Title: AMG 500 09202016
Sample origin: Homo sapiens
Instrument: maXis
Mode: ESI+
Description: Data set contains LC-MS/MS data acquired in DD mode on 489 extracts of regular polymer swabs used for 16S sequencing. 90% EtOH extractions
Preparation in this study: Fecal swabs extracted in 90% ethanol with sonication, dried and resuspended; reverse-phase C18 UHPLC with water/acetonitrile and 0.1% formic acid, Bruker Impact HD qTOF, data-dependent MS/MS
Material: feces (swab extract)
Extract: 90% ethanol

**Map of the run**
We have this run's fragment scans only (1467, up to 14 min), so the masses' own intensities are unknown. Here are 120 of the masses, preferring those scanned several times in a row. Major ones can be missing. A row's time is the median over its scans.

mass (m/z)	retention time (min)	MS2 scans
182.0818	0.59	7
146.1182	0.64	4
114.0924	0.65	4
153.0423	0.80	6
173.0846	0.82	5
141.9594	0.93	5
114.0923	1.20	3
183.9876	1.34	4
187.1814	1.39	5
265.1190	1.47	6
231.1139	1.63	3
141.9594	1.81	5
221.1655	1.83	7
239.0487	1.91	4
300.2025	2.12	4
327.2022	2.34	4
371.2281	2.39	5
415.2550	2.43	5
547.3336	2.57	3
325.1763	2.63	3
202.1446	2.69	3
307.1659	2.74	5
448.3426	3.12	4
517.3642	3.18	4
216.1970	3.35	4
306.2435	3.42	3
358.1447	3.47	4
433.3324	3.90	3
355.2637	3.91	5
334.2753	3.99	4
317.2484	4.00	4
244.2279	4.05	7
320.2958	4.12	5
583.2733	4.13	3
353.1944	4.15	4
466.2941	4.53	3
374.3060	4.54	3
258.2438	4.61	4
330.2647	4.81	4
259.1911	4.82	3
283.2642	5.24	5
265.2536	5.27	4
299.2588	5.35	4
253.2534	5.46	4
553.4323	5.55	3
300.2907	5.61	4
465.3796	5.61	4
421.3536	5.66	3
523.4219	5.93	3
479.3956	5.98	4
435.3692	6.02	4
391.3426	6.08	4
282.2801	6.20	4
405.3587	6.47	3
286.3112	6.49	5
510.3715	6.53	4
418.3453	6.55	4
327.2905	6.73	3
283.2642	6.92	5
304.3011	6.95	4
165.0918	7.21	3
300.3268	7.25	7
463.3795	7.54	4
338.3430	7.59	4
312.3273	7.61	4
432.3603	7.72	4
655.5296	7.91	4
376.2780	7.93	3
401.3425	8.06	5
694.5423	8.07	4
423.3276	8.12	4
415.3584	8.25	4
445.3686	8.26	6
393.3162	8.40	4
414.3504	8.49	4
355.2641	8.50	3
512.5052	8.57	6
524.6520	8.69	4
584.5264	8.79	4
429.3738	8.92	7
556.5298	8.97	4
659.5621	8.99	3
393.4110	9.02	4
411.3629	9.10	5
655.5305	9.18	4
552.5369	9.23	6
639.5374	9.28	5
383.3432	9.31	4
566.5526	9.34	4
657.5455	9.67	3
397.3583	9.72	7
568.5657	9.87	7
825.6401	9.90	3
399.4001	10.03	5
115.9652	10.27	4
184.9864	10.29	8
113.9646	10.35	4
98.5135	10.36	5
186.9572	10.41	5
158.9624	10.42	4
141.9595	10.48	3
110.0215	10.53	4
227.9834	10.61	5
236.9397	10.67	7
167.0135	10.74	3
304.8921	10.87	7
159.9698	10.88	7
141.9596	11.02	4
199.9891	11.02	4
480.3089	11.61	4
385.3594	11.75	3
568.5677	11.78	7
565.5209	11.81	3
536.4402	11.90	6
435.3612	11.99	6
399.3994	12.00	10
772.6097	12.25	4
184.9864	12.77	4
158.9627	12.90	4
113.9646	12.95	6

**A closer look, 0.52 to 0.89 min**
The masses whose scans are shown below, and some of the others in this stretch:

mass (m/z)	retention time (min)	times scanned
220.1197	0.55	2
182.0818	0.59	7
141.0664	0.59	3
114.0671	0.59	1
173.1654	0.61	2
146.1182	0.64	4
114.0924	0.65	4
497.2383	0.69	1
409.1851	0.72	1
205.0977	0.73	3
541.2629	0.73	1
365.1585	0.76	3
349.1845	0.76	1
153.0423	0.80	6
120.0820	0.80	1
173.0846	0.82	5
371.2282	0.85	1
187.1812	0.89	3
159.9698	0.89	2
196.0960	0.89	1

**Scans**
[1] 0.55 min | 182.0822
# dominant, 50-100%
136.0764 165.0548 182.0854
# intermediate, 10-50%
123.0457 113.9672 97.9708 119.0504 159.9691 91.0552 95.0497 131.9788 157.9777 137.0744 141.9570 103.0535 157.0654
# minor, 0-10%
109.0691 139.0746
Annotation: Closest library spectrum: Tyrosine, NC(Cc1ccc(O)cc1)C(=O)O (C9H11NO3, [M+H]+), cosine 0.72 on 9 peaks; too weak to name it. Tentative formulas, best first: C9H12NO3+, score 0.85. If right, neutral C9H11NO3, [M+H]+. Under C9H12NO3+: fragment formulas: 165.0548 C9H9O3+, 136.0764 C8H10NO+, 123.0457 C7H7O2+, 119.0504 C8H7O+, 95.0497 C6H7O+, 91.0552 C7H7+. Precursor loses CH2O2 to 136.0764.

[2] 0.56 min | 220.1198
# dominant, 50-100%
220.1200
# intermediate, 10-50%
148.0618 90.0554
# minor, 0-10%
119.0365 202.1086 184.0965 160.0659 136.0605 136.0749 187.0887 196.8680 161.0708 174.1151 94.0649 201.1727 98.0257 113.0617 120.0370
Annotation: C10H14N5O+; most likely C10H13N5O as [M+H]+. No structure assigned.

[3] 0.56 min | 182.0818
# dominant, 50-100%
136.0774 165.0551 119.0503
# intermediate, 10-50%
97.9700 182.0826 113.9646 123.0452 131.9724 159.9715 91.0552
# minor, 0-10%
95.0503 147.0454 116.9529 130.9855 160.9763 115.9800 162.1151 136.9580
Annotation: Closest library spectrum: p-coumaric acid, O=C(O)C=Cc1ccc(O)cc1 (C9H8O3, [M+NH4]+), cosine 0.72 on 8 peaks; too weak to name it. Tentative formulas, best first: C9H12NO3+, score 0.90. If right, neutral C9H11NO3, [M+H]+. Under C9H12NO3+: fragment formulas: 165.0551 C9H9O3+, 147.0454 C9H7O2+, 136.0774 C8H10NO+, 123.0452 C7H7O2+, 119.0503 C8H7O+, 95.0503 C6H7O+, 91.0552 C7H7+. Precursor loses NH3 to 165.0551, CH2O2 to 136.0774.

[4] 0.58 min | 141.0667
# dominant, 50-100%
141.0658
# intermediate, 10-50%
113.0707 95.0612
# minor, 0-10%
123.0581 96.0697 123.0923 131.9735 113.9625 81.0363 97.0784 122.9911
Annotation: C6H9N2O2+; most likely C6H8N2O2 as [M+H]+. No structure assigned. (p = 0.96).
Assigned peaks:
- 95.0612: C5H7N2+ loss of CH2O2
- 113.0707: C5H9N2O+ loss of CO
- 141.0658: C6H9N2O2+ (precursor)

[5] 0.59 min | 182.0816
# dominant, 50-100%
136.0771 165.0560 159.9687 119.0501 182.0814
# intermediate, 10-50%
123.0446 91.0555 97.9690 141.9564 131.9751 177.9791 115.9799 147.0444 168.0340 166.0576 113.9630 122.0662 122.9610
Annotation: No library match. No formula scored well. Precursor loses NH3 to 165.0560, H2O + NH3 to 147.0444, CH2O2 to 136.0771. By mass alone: 136.0771 C8H10NO+, 91.0555 C7H7+.

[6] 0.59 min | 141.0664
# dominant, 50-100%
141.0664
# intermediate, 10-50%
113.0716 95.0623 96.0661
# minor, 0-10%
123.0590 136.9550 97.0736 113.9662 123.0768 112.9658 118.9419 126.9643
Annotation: C6H9N2O2+; most likely C6H8N2O2 as [M+H]+. No structure assigned.

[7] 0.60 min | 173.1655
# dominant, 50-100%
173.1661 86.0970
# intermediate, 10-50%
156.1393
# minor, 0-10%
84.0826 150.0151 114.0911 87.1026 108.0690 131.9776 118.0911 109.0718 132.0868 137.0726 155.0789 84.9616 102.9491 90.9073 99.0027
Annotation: C9H21N2O+; most likely C9H20N2O as [M+H]+. No structure assigned. (p = 0.99).
Assigned peaks:
- 86.0970: C5H12N+ loss of C4H9NO
- 114.0911: C6H12NO+ loss of C3H9N
- 156.1393: C9H18NO+ loss of NH3
- 173.1661: C9H21N2O+ (precursor)

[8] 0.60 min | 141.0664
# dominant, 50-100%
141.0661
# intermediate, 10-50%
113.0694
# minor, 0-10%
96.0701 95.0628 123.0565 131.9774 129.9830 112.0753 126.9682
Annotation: C6H9N2O2+; most likely C6H8N2O2 as [M+H]+. No structure assigned.

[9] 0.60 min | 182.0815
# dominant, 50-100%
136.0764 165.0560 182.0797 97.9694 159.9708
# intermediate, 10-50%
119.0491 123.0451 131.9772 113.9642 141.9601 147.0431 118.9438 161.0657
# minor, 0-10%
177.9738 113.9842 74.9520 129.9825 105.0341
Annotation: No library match. No formula scored well. Precursor loses NH3 to 165.0560, CH2O2 to 136.0764. By mass alone: 123.0451 C7H7O2+.

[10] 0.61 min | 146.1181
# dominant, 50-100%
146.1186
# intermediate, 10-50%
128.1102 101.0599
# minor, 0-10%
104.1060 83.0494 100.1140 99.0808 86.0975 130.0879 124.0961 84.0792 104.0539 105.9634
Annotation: Ion formula C7H16NO2+; adduct and structure open.

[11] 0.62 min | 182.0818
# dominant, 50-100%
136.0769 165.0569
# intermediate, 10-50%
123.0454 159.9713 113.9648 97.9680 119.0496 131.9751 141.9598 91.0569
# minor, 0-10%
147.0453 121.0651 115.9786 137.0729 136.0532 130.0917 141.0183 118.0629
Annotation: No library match. No formula scored well. Precursor loses NH3 to 165.0569, CH2O2 to 136.0769. By mass alone: 136.0769 C8H10NO+, 123.0454 C7H7O2+.

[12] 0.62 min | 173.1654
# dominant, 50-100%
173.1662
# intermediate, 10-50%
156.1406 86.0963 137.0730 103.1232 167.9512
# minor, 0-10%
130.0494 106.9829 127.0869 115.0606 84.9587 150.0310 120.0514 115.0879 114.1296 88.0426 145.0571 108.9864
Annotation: C9H21N2O+; most likely C9H20N2O as [M+H]+. No structure assigned.

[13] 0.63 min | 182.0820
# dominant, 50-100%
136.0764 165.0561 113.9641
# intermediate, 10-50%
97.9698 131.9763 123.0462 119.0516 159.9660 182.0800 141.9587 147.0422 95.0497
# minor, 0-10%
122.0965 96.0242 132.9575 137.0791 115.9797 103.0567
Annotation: [M+H]+ of C9H11NO3: Tyrosine, NC(Cc1ccc(O)cc1)C(=O)O. Some main peaks are unassigned, so the spectrum may be mixed.

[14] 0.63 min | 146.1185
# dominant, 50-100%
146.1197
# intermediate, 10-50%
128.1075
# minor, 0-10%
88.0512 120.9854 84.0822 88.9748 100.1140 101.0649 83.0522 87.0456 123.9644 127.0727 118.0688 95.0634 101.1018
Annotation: Ion formula probably C7H16NO2+.

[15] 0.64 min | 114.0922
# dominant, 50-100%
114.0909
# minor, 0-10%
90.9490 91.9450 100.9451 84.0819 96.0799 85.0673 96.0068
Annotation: Ion formula C6H12NO+; adduct and structure open. A better scan would help confirm this.

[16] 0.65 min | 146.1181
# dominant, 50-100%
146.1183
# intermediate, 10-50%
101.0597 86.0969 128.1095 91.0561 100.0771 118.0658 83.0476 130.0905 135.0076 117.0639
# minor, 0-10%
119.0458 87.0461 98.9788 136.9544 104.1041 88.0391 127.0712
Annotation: Ion formula C7H16NO2+; adduct and structure open.

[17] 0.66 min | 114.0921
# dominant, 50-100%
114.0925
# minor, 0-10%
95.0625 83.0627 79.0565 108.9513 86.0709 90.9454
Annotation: Ion formula C6H12NO+; adduct and structure open. A better scan would help confirm this.

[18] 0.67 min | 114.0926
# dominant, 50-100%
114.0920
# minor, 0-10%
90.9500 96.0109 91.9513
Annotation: Ion formula probably C6H12NO+.

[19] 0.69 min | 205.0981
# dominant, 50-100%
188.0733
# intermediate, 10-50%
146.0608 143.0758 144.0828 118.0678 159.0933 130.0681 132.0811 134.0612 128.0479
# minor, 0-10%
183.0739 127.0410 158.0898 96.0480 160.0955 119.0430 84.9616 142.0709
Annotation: Ion formula C11H13N2O2+; adduct and structure open. A better scan would help confirm this.

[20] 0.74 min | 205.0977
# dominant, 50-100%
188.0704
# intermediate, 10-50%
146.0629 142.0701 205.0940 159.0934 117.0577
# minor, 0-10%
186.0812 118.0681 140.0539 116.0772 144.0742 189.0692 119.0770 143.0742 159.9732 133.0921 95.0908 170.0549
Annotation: C11H13N2O2+; most likely C11H12N2O2 as [M+H]+. No structure assigned.

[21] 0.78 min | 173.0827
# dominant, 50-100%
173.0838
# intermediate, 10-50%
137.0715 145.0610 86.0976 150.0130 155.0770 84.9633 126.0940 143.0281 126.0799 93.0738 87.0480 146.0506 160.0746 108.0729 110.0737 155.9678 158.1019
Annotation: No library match. No formula scored well.

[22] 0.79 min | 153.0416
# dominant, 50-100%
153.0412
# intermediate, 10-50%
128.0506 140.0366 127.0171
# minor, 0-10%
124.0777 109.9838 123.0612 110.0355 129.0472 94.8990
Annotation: Ion formula probably C5H5N4O2+. A better scan would help confirm this.

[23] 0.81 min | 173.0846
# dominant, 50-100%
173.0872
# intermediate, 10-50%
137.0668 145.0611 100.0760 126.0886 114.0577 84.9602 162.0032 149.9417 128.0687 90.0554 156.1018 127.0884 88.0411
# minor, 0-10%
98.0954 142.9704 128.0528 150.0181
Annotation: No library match. No formula scored well.

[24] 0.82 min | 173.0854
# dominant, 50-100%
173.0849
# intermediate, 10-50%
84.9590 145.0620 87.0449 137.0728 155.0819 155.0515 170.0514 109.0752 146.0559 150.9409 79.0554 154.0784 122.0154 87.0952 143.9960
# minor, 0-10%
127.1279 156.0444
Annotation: Possibly a dimer of the ion at 87.0449. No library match. No formula scored well. By mass alone: 79.0554 C6H7+.

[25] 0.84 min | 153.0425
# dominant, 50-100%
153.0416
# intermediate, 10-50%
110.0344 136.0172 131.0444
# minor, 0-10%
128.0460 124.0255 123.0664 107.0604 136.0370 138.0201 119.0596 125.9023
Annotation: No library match. No formula scored well. Precursor loses NH3 to 136.0172.

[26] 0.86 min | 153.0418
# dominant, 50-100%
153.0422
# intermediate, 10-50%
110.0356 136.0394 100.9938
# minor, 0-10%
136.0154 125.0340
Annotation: Ion formula probably C5H5N4O2+. (p = 0.76).
Assigned peaks:
- 110.0356: C4H4N3O+ loss of HNCO
- 136.0394: C5H4N4O+•
- 153.0422: C5H5N4O2+ (precursor)
Ranked candidates for C5H4N4O2 [M+H]+:
- Oxypurinol, O=c1nc2[nH][nH]cc-2c(=O)[nH]1 36%
- other 64%

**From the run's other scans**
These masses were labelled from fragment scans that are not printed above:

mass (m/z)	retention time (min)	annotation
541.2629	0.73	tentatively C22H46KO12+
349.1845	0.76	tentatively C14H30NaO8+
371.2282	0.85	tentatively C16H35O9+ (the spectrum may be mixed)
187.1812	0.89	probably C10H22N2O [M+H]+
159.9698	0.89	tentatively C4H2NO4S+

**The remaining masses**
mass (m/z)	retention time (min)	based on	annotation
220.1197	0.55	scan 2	probably C10H13N5O [M+H]+
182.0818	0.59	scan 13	likely Tyrosine, C9H11NO3 [M+H]+ (the spectrum may be mixed)
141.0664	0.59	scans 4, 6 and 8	probably C6H8N2O2 [M+H]+
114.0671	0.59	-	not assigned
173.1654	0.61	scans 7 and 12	probably C9H20N2O [M+H]+
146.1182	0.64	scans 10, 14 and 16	probably C7H16NO2+
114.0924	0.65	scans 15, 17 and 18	probably C6H12NO+
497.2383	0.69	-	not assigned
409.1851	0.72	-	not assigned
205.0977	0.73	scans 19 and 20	probably C11H12N2O2 [M+H]+
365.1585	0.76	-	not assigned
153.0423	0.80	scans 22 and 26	tentatively C5H5N4O2+
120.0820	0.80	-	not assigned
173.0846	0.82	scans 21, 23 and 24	not assigned
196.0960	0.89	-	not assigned